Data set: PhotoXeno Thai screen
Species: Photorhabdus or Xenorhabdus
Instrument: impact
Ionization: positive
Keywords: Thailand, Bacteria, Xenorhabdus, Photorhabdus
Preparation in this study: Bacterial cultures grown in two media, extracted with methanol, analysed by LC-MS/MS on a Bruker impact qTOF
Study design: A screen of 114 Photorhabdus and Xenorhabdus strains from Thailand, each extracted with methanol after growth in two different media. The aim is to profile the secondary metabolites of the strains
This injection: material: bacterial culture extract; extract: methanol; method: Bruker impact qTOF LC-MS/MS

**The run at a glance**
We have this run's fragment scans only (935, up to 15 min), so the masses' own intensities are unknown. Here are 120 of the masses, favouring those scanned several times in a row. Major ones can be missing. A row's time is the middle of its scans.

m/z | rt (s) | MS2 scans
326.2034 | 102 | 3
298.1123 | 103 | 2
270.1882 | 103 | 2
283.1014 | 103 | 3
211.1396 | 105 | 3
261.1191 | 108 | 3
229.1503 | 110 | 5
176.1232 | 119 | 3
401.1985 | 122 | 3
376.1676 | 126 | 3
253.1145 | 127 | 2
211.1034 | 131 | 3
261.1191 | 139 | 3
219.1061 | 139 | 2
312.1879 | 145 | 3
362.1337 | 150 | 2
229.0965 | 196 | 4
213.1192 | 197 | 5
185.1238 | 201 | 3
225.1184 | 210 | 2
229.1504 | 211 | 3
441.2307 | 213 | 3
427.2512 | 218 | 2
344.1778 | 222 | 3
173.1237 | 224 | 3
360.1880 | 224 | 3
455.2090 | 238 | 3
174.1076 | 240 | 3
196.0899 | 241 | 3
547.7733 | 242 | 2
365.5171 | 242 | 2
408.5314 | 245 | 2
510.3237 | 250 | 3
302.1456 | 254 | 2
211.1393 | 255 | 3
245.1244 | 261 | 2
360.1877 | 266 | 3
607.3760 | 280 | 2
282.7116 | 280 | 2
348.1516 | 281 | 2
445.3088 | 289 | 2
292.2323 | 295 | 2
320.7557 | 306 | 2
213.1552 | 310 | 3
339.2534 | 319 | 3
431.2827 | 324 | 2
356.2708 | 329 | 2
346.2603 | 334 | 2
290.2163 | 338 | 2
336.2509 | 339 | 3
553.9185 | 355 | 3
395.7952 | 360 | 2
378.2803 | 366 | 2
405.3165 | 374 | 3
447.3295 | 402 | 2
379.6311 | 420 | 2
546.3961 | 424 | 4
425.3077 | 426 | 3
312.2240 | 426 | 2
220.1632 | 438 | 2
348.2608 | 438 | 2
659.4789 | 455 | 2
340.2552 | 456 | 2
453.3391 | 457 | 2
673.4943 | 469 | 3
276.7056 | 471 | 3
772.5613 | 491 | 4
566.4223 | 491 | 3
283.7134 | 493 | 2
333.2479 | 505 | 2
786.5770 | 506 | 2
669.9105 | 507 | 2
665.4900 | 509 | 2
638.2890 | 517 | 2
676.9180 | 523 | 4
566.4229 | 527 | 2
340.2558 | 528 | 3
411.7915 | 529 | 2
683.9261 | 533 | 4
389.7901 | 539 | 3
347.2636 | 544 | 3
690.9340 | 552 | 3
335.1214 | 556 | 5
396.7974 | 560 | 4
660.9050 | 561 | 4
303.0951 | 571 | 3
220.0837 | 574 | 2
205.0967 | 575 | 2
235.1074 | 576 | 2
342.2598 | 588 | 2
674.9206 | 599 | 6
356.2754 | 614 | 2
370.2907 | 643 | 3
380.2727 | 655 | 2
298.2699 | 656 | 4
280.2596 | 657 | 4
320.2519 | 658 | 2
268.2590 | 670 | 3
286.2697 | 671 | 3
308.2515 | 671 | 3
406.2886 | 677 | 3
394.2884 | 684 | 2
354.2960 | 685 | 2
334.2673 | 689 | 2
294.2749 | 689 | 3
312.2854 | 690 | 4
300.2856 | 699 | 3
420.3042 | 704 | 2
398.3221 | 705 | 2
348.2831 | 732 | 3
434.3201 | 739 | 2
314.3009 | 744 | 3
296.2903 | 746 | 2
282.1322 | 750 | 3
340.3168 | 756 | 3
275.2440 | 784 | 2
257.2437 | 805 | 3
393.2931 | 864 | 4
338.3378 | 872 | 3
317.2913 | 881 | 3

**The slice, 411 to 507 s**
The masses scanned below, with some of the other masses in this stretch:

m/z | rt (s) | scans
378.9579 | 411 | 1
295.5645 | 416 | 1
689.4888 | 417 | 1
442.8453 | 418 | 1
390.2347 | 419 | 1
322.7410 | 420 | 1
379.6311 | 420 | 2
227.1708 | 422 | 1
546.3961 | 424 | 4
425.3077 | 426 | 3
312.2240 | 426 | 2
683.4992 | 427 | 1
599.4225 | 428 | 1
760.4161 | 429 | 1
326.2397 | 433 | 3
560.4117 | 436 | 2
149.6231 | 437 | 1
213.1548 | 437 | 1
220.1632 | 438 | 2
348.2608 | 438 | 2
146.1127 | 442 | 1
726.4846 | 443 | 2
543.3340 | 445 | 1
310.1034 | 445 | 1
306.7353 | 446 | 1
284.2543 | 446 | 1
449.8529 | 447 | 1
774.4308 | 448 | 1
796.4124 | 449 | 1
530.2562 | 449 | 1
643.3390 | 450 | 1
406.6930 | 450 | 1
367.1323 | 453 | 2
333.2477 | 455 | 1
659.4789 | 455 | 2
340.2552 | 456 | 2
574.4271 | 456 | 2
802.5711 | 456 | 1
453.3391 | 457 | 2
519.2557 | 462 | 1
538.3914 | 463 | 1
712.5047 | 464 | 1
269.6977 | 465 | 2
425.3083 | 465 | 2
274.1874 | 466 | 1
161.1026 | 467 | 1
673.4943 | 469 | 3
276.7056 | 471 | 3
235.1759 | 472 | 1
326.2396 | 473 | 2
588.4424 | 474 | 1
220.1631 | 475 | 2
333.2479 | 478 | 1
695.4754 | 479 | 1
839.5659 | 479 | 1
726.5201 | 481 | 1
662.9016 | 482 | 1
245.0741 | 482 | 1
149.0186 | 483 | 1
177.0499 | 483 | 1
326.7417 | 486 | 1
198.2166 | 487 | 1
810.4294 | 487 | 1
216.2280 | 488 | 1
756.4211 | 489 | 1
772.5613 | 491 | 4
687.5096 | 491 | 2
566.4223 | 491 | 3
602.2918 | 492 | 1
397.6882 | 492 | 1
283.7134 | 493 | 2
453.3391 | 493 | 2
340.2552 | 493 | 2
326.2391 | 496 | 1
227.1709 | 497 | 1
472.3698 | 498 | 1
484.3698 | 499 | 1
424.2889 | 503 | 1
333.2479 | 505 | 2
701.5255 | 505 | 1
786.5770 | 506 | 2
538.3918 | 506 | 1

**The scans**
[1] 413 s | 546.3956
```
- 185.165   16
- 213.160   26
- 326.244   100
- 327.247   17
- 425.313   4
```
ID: [M+H]+ of C30H51N5O4; a weak lead is CNC(C(=O)NC(C(=O)N(C)C(C(=O)NC(C(=O)NCCc1ccccc1)C(C)C)C(C)C)C(C)C)C(C)C or something close to it.
Peak formulas, by exact mass:
- m/z 185.165 C10H21N2O+
- m/z 213.160 C11H21N2O2+

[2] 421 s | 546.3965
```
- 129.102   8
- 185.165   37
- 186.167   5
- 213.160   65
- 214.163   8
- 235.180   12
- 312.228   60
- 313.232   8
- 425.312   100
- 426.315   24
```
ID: C30H52N5O4+; most likely C30H51N5O4 as [M+H]+. No structure assigned.
Peak formulas, by exact mass:
- m/z 185.165 C10H21N2O+
- m/z 213.160 C11H21N2O2+
- m/z 235.180 C14H23N2O+

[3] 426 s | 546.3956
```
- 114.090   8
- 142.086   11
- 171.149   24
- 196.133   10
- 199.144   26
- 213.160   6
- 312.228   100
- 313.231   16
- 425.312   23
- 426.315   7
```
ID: C30H52N5O4+; most likely C30H51N5O4 as [M+H]+. No structure assigned.
Chance of each structure for C30H51N5O4 [M+H]+:
- Rhabdopeptide K, CNC(C(=O)NC(C(=O)NC(C(=O)N(C)C(C(=O)NCCc1ccccc1)C(C)C)C(C)C)C(C)C)C(C)C, p=24%
- CC(C)C(N)C(=O)NC(C(=O)N(C)C(C(=O)N(C)C(C(=O)NCCc1ccccc1)C(C)C)C(C)C)C(C)C (in silico), p=9%
- other, p=67%
Peak formulas, by exact mass:
- m/z 114.090 C6H12NO+
- m/z 142.086 C7H12NO2+
- m/z 171.149 C9H19N2O+
- m/z 196.133 C11H18NO2+
- m/z 199.144 C10H19N2O2+
- m/z 213.160 C11H21N2O2+

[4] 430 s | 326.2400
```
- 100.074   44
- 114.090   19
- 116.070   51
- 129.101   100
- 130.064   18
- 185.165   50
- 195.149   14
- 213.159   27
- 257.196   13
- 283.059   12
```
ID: Ion formula C17H32N3O3+; adduct and structure open. May be an in-source fragment.
Peak formulas, by exact mass:
- m/z 100.074 C5H10NO+
- m/z 114.090 C6H12NO+
- m/z 116.070 C5H10NO2+
- m/z 130.064 C9H8N+
- m/z 185.165 C10H21N2O+
- m/z 195.149 C11H19N2O+
- m/z 213.159 C11H21N2O2+

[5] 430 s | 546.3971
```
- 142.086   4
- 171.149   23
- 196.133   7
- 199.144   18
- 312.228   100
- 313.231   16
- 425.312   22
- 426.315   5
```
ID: C30H52N5O4+; most likely C30H51N5O4 as [M+H]+. No structure assigned.
Chance of each structure for C30H51N5O4 [M+H]+:
- Rhabdopeptide K, CNC(C(=O)NC(C(=O)NC(C(=O)N(C)C(C(=O)NCCc1ccccc1)C(C)C)C(C)C)C(C)C)C(C)C, p=24%
- CC(C)C(N)C(=O)NC(C(=O)N(C)C(C(=O)N(C)C(C(=O)NCCc1ccccc1)C(C)C)C(C)C)C(C)C (in silico), p=9%
- other, p=67%
Peak formulas, by exact mass:
- m/z 142.086 C7H12NO2+
- m/z 171.149 C9H19N2O+
- m/z 196.133 C11H18NO2+
- m/z 199.144 C10H19N2O2+

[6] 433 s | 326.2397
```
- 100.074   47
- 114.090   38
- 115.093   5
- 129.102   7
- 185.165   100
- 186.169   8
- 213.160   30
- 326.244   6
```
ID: Ion formula C17H32N3O3+; adduct and structure open. May be an in-source fragment.
Peak formulas, by exact mass:
- m/z 100.074 C5H10NO+
- m/z 114.090 C6H12NO+
- m/z 185.165 C10H21N2O+
- m/z 213.160 C11H21N2O2+
- m/z 326.244 C17H32N3O3+ (precursor)

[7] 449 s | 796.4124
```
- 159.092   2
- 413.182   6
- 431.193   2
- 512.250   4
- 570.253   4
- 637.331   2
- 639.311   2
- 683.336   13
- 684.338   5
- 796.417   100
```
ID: C38H59N7NaO10+; most likely C38H59N7O10 as [M+Na]+. No structure assigned. This ion alone may not settle the call.
Peak formulas, by exact mass:
- m/z 159.092 C10H11N2+
- m/z 796.417 C38H59N7NaO10+ (precursor)

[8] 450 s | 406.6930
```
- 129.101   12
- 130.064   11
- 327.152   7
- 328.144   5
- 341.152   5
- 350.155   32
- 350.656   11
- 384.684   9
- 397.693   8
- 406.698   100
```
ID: No confident match or formula.

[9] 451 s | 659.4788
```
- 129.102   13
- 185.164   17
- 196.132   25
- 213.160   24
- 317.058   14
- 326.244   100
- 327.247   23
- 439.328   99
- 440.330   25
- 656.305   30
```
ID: C36H63N6O5+; most likely C36H62N6O5 as [M+H]+. No structure assigned.
Chance of each structure for C36H62N6O5 [M+H]+:
- Rhabdopeptide M, CNC(C(=O)NC(C(=O)N(C)C(C(=O)N(C)C(C(=O)NC(C(=O)NCCc1ccccc1)C(C)C)C(C)C)C(C)C)C(C)C)C(C)C, p=23%
- Rhabdopeptide N, CNC(C(=O)NC(C(=O)N(C)C(C(=O)NC(C(=O)N(C)C(C(=O)NCCc1ccccc1)C(C)C)C(C)C)C(C)C)C(C)C)C(C)C, p=4%
- CC(C)C(N)C(=O)N(C)C(C(=O)N(C)C(C(=O)N(C)C(C(=O)NC(C(=O)NCCc1ccccc1)C(C)C)C(C)C)C(C)C)C(C)C (in silico), p=3%
- other, p=70%
Peak formulas, by exact mass:
- m/z 185.164 C10H21N2O+
- m/z 196.132 C11H18NO2+
- m/z 213.160 C11H21N2O2+

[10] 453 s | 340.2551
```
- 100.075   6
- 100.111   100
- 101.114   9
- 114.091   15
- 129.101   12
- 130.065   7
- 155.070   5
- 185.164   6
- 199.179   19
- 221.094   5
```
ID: Ion formula probably C18H34N3O3+. May be an in-source fragment.
Peak formulas, by exact mass:
- m/z 100.075 C5H10NO+
- m/z 100.111 C6H14N+
- m/z 114.091 C6H12NO+
- m/z 130.065 C9H8N+
- m/z 155.070 C8H11O3+
- m/z 185.164 C10H21N2O+
- m/z 199.179 C11H23N2O+

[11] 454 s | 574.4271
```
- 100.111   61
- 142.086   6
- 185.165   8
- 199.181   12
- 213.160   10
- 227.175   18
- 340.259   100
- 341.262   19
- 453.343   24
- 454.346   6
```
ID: C32H56N5O4+; most likely C32H55N5O4 as [M+H]+. No structure assigned. Class: Carboxylic acids and derivatives.
Chance of each structure for C32H55N5O4 [M+H]+:
- CC(C)C(NC(=O)C(C(C)C)N(C)C)C(=O)N(C)C(C(=O)N(C)C(C(=O)NCCc1ccccc1)C(C)C)C(C)C (in silico), p=13%
- Rhabdopeptide 2, CNC(C(=O)N(C)C(CC(C)C)C(=O)NC(C(=O)N(C)C(C(=O)NCCc1ccccc1)C(C)C)C(C)C)C(C)C, p=12%
- Rhabdopeptide 1, CNC(CC(C)C)C(=O)N(C)C(C(=O)NC(C(=O)N(C)C(C(=O)NCCc1ccccc1)C(C)C)C(C)C)C(C)C, p=10%
- CNC(CC(C)C)C(=O)NC(C(=O)N(C)C(C(=O)N(C)C(C(=O)NCCc1ccccc1)C(C)C)C(C)C)C(C)C, p=8%
- other, p=57%
Peak formulas, by exact mass:
- m/z 100.111 C6H14N+
- m/z 142.086 C7H12NO2+
- m/z 185.165 C10H21N2O+
- m/z 199.181 C11H23N2O+
- m/z 213.160 C11H21N2O2+
- m/z 227.175 C12H23N2O2+

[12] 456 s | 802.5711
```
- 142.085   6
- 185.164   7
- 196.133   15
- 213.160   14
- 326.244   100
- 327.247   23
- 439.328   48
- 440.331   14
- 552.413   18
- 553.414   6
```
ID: Ion formula probably C43H76N7O7+.
Peak formulas, by exact mass:
- m/z 142.085 C7H12NO2+
- m/z 185.164 C10H21N2O+
- m/z 196.133 C11H18NO2+
- m/z 213.160 C11H21N2O2+

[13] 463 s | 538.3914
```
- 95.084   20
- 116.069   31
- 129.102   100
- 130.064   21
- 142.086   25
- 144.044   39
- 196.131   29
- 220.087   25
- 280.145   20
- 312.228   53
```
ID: Low-mass fragments fit 116.069 C5H10NO2+.

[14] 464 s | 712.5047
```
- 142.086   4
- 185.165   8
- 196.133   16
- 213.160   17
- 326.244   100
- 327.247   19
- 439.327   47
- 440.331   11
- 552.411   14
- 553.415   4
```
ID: [M+H]+ of C39H65N7O5; a weak lead is Rhabdopeptide J, CNC(C(=O)NC(C(=O)N(C)C(C(=O)N(C)C(C(=O)N(C)C(C(=O)NCCc1c[nH]c2ccccc12)C(C)C)C(C)C)C(C)C)C(C)C)C(C)C or something close to it.
Chance of each structure for C39H65N7O5 [M+H]+:
- Rhabdopeptide J, CNC(C(=O)NC(C(=O)N(C)C(C(=O)N(C)C(C(=O)N(C)C(C(=O)NCCc1c[nH]c2ccccc12)C(C)C)C(C)C)C(C)C)C(C)C)C(C)C, p=37%
- CC(C)C(N)C(=O)N(C)C(C(=O)N(C)C(C(=O)N(C)C(C(=O)N(C)C(C(=O)NCCc1c[nH]c2ccccc12)C(C)C)C(C)C)C(C)C)C(C)C (in silico), p=3%
- other, p=60%
Peak formulas, by exact mass:
- m/z 142.086 C7H12NO2+
- m/z 185.165 C10H21N2O+
- m/z 196.133 C11H18NO2+
- m/z 213.160 C11H21N2O2+

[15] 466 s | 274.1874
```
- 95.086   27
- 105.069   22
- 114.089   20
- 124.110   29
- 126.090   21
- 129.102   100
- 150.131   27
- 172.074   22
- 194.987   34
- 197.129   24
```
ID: Low-mass fragments fit 95.086 C7H11+.

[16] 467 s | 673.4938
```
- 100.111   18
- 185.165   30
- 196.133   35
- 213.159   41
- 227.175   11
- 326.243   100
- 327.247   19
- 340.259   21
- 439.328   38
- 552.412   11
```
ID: C37H65N6O5+; most likely C37H64N6O5 as [M+H]+. No structure assigned.
Chance of each structure for C37H64N6O5 [M+H]+:
- CNC(C(=O)NC(C(=O)N(C)C(C(=O)N(C)C(C(=O)N(C)C(C(=O)NCCc1ccccc1)C(C)C)C(C)C)C(C)C)C(C)C)C(C)C, p=50%
- other, p=50%
Peak formulas, by exact mass:
- m/z 100.111 C6H14N+
- m/z 185.165 C10H21N2O+
- m/z 196.133 C11H18NO2+
- m/z 213.159 C11H21N2O2+

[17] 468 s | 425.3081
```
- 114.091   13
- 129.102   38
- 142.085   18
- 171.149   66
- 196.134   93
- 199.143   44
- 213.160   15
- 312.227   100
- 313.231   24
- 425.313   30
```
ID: Unknown.

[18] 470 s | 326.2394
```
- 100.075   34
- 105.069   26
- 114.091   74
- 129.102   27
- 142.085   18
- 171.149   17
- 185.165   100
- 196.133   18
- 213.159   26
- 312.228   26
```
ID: Ranked ion formulas (unconfirmed): C17H32N3O3+ 0.09.

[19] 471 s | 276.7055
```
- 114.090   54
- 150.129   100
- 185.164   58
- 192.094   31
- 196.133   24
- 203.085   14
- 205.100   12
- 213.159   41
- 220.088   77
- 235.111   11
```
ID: Unassigned.

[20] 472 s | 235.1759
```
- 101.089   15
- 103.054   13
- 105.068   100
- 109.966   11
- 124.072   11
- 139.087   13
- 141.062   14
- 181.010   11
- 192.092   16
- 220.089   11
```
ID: Unassigned.

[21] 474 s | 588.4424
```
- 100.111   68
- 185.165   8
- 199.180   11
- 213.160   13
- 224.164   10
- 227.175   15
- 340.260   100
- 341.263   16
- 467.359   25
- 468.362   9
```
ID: [M+H]+ of C33H57N5O4; a weak lead is CNC(C(=O)N(C)C(C(=O)N(C)C(C(=O)N(C)C(CC(C)C)C(=O)NCCc1ccccc1)C(C)C)C(C)C)C(C)C or something close to it.
Peak formulas, by exact mass:
- m/z 100.111 C6H14N+
- m/z 185.165 C10H21N2O+
- m/z 199.180 C11H23N2O+
- m/z 213.160 C11H21N2O2+
- m/z 224.164 C13H22NO2+
- m/z 227.175 C12H23N2O2+

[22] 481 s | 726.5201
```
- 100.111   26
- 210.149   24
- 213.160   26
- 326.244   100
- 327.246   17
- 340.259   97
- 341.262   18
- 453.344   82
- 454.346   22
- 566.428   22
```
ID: C40H68N7O5+; most likely C40H67N7O5 as [M+H]+. No structure assigned.
Peak formulas, by exact mass:
- m/z 100.111 C6H14N+
- m/z 210.149 C12H20NO2+

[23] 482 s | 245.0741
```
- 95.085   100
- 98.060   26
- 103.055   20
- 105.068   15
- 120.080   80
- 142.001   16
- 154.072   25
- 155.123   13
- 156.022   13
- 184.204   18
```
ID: Ranked ion formulas (unconfirmed): C9H13N2O6+ 0.10.

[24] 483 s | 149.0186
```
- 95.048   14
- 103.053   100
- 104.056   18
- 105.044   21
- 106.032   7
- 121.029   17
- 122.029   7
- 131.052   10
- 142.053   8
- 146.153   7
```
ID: Not annotated.

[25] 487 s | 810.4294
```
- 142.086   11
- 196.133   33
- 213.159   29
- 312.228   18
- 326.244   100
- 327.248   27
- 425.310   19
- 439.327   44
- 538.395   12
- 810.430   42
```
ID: Ion formula probably C39H61N7NaO10+. This ion alone may not settle the call.
Peak formulas, by exact mass:
- m/z 142.086 C7H12NO2+
- m/z 196.133 C11H18NO2+
- m/z 810.430 C39H61N7NaO10+ (precursor)

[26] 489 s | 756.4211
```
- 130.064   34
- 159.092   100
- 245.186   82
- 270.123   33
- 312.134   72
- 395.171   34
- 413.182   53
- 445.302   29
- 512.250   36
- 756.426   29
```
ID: [M+H]+ of C38H57N7O9; a weak lead is CCC(C)C1NC(=O)C(C(C)C)NC(=O)C(C(C)O)NC(=O)C(Cc2c[nH]c3ccccc23)NC(=O)C(NC(C)=O)C(C)OC(=O)C(CC(C)C)NC1=O or something close to it. Class: Peptidomimetics.
Chance of each structure for C38H57N7O9 [M+H]+:
- CCC(C)C1NC(=O)C(C(C)C)NC(=O)C(C(C)O)NC(=O)C(Cc2c[nH]c3ccccc23)NC(=O)C(NC(C)=O)C(C)OC(=O)C(CC(C)C)NC1=O, p=38%
- other, p=62%
Peak formulas, by exact mass:
- m/z 130.064 C9H8N+
- m/z 159.092 C10H11N2+
- m/z 512.250 C26H34N5O6+
- m/z 756.426 C38H58N7O9+ (precursor)

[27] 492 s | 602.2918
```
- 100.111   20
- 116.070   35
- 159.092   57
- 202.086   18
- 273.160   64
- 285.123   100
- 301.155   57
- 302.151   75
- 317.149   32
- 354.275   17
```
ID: C33H40N5O6+; most likely C33H39N5O6 as [M+H]+. No structure assigned.
Peak formulas, by exact mass:
- m/z 100.111 C6H14N+
- m/z 116.070 C5H10NO2+
- m/z 159.092 C10H11N2+
- m/z 202.086 C12H12NO2+

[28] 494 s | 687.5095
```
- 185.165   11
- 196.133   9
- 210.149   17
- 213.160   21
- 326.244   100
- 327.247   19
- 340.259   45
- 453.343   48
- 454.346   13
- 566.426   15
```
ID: C38H67N6O5+; most likely C38H66N6O5 as [M+H]+. No structure assigned. Class: Carboxylic acids and derivatives.
Chance of each structure for C38H66N6O5 [M+H]+:
- CNC(C(=O)NC(C(=O)N(C)C(C(=O)N(C)C(C(=O)N(C)C(CC(C)C)C(=O)NCCc1ccccc1)C(C)C)C(C)C)C(C)C)C(C)C (in silico), p=8%
- CNC(CC(C)C)C(=O)N(C)C(C(=O)NC(C(=O)N(C)C(C(=O)N(C)C(C(=O)NCCc1ccccc1)C(C)C)C(C)C)C(C)C)C(C)C, p=5%
- CNC(CC(C)C)C(=O)NC(C(=O)N(C)C(C(=O)N(C)C(C(=O)N(C)C(C(=O)NCCc1ccccc1)C(C)C)C(C)C)C(C)C)C(C)C, p=5%
- other, p=82%
Peak formulas, by exact mass:
- m/z 185.165 C10H21N2O+
- m/z 196.133 C11H18NO2+
- m/z 210.149 C12H20NO2+
- m/z 213.160 C11H21N2O2+

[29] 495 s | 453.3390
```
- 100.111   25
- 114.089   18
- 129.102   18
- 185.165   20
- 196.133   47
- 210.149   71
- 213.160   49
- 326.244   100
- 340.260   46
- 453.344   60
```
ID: Ion formula probably C24H45N4O4+.
Peak formulas, by exact mass:
- m/z 100.111 C6H14N+
- m/z 185.165 C10H21N2O+
- m/z 196.133 C11H18NO2+
- m/z 210.149 C12H20NO2+
- m/z 453.344 C24H45N4O4+ (precursor)

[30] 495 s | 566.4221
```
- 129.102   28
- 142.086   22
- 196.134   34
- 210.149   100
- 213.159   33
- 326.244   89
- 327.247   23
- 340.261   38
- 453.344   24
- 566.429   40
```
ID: Ion formula probably C30H56N5O5+.
Peak formulas, by exact mass:
- m/z 142.086 C7H12NO2+
- m/z 196.134 C11H18NO2+
- m/z 210.149 C12H20NO2+
- m/z 213.159 C11H21N2O2+
- m/z 326.244 C17H32N3O3+
- m/z 340.261 C18H34N3O3+
- m/z 566.429 C30H56N5O5+ (precursor)

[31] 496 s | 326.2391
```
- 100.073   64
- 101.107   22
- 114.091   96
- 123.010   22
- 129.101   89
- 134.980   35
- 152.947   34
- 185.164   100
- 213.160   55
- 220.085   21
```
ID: Low-mass fragments fit 101.107 C5H13N2+.

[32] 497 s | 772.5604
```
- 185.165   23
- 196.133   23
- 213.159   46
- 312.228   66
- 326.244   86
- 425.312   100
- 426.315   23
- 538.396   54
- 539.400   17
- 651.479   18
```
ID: [M+H]+ of C42H73N7O6; a weak lead is CNC(C(=O)NC(C(=O)N(C)C(C(=O)NC(C(=O)N(C)C(C(=O)N(C)C(C(=O)NCCc1ccccc1)C(C)C)C(C)C)C(C)C)C(C)C)C(C)C)C(C)C or something close to it.
Chance of each structure for C42H73N7O6 [M+H]+:
- CNC(C(=O)NC(C(=O)N(C)C(C(=O)NC(C(=O)N(C)C(C(=O)N(C)C(C(=O)NCCc1ccccc1)C(C)C)C(C)C)C(C)C)C(C)C)C(C)C)C(C)C, p=15%
- CC(C)C(N)C(=O)N(C)C(C(=O)NC(C(=O)N(C)C(C(=O)N(C)C(C(=O)N(C)C(C(=O)NCCc1ccccc1)C(C)C)C(C)C)C(C)C)C(C)C)C(C)C (in silico), p=5%
- other, p=80%
Peak formulas, by exact mass:
- m/z 185.165 C10H21N2O+
- m/z 196.133 C11H18NO2+
- m/z 213.159 C11H21N2O2+

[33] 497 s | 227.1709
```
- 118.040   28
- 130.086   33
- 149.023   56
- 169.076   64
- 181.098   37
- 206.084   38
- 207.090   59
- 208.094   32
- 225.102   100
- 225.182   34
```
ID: No annotation.

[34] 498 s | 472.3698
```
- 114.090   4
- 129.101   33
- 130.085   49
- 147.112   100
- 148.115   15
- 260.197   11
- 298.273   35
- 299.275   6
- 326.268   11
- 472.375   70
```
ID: C25H50N3O5+; most likely C25H49N3O5 as [M+H]+. No structure assigned.
Peak formulas, by exact mass:
- m/z 114.090 C6H12NO+
- m/z 130.085 C6H12NO2+
- m/z 147.112 C6H15N2O2+
- m/z 260.197 C12H26N3O3+
- m/z 298.273 C18H36NO2+
- m/z 326.268 C19H36NO3+
- m/z 472.375 C25H50N3O5+ (precursor)

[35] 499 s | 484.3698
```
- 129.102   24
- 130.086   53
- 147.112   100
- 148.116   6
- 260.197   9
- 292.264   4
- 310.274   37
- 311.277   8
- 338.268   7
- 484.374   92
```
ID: C26H50N3O5+; most likely C26H49N3O5 as [M+H]+. No structure assigned.
Peak formulas, by exact mass:
- m/z 130.086 C6H12NO2+
- m/z 147.112 C6H15N2O2+
- m/z 292.264 C19H34NO+
- m/z 310.274 C19H36NO2+
- m/z 338.268 C20H36NO3+
- m/z 484.374 C26H50N3O5+ (precursor)

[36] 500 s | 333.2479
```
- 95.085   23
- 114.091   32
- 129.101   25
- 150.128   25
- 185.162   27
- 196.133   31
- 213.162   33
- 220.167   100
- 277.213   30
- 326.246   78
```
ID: Low-mass fragments fit 150.128 C10H16N+.

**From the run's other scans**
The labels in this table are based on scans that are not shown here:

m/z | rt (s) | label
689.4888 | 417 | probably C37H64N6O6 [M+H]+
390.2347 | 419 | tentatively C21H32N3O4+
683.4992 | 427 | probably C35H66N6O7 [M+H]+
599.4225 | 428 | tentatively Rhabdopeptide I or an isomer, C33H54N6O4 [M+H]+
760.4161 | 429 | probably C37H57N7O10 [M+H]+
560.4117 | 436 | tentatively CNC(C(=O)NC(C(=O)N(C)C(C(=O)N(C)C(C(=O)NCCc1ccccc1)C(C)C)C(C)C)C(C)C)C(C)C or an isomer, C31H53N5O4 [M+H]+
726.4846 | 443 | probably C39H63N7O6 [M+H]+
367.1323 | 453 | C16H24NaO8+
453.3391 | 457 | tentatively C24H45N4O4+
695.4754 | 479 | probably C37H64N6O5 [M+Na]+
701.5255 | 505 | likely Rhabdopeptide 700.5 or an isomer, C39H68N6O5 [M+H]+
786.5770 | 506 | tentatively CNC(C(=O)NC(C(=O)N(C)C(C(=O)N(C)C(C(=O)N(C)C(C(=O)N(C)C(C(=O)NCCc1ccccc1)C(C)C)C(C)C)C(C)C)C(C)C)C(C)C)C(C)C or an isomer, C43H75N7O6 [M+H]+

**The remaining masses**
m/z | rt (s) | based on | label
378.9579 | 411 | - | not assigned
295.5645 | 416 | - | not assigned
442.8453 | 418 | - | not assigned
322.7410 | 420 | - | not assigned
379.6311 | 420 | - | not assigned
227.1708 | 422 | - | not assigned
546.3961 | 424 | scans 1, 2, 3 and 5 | tentatively CNC(C(=O)NC(C(=O)N(C)C(C(=O)NC(C(=O)NCCc1ccccc1)C(C)C)C(C)C)C(C)C)C(C)C or an isomer, C30H51N5O4 [M+H]+
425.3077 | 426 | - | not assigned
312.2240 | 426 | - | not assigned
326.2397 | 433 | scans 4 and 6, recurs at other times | probably C17H32N3O3+ (perhaps background, or a peak's tail)
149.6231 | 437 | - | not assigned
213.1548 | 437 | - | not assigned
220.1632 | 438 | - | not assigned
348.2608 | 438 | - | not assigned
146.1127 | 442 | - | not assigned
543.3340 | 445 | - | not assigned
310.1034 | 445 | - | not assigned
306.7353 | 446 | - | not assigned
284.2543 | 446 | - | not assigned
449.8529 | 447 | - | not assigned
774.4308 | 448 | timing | probably [M+H]+ of the molecule that gives 796.4124 (C38H59N7O10)
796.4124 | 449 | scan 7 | probably C38H59N7O10 [M+Na]+
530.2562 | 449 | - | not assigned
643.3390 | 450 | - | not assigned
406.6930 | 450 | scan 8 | not assigned
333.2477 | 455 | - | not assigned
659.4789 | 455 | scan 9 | probably C36H62N6O5 [M+H]+
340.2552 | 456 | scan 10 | tentatively C18H34N3O3+
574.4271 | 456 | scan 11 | probably C32H55N5O4 [M+H]+
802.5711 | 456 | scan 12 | tentatively C43H76N7O7+
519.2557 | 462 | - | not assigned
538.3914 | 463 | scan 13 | not assigned
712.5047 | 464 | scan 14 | tentatively Rhabdopeptide J or an isomer, C39H65N7O5 [M+H]+
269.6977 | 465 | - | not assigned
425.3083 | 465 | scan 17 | not assigned
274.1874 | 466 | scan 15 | not assigned
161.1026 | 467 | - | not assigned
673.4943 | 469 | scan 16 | probably C37H64N6O5 [M+H]+
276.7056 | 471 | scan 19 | not assigned
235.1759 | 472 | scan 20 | not assigned
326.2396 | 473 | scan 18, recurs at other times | not assigned (perhaps background, or a peak's tail)
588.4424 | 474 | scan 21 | tentatively CNC(C(=O)N(C)C(C(=O)N(C)C(C(=O)N(C)C(CC(C)C)C(=O)NCCc1ccccc1)C(C)C)C(C)C)C(C)C or an isomer, C33H57N5O4 [M+H]+
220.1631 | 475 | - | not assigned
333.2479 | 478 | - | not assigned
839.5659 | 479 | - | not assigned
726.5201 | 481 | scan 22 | probably C40H67N7O5 [M+H]+
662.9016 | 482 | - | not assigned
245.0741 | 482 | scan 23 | not assigned
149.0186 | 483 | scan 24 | not assigned
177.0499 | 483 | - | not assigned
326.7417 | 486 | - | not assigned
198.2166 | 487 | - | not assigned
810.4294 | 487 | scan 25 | tentatively C39H61N7NaO10+
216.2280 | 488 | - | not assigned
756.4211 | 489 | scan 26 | tentatively CCC(C)C1NC(=O)C(C(C)C)NC(=O)C(C(C)O)NC(=O)C(Cc2c[nH]c3ccccc23)NC(=O)C(NC(C)=O)C(C)OC(=O)C(CC(C)C)NC1=O or an isomer, C38H57N7O9 [M+H]+
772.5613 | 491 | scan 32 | tentatively CNC(C(=O)NC(C(=O)N(C)C(C(=O)NC(C(=O)N(C)C(C(=O)N(C)C(C(=O)NCCc1ccccc1)C(C)C)C(C)C)C(C)C)C(C)C)C(C)C)C(C)C or an isomer, C42H73N7O6 [M+H]+
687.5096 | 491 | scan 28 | probably C38H66N6O5 [M+H]+
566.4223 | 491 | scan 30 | tentatively C30H56N5O5+
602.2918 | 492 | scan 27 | probably C33H39N5O6 [M+H]+
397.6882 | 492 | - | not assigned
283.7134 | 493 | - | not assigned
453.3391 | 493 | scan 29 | tentatively C24H45N4O4+
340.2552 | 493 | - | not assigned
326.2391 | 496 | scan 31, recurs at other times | not assigned (perhaps background, or a peak's tail)
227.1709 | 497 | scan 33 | not assigned
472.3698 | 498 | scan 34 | probably C25H49N3O5 [M+H]+
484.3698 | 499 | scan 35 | probably C26H49N3O5 [M+H]+
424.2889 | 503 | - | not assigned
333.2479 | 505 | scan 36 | not assigned
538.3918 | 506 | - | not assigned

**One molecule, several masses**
- At 449 s, 2 masses probably come from one molecule, C38H59N7O10: 796.4124 [M+Na]+ and 774.4308 [M+H]+.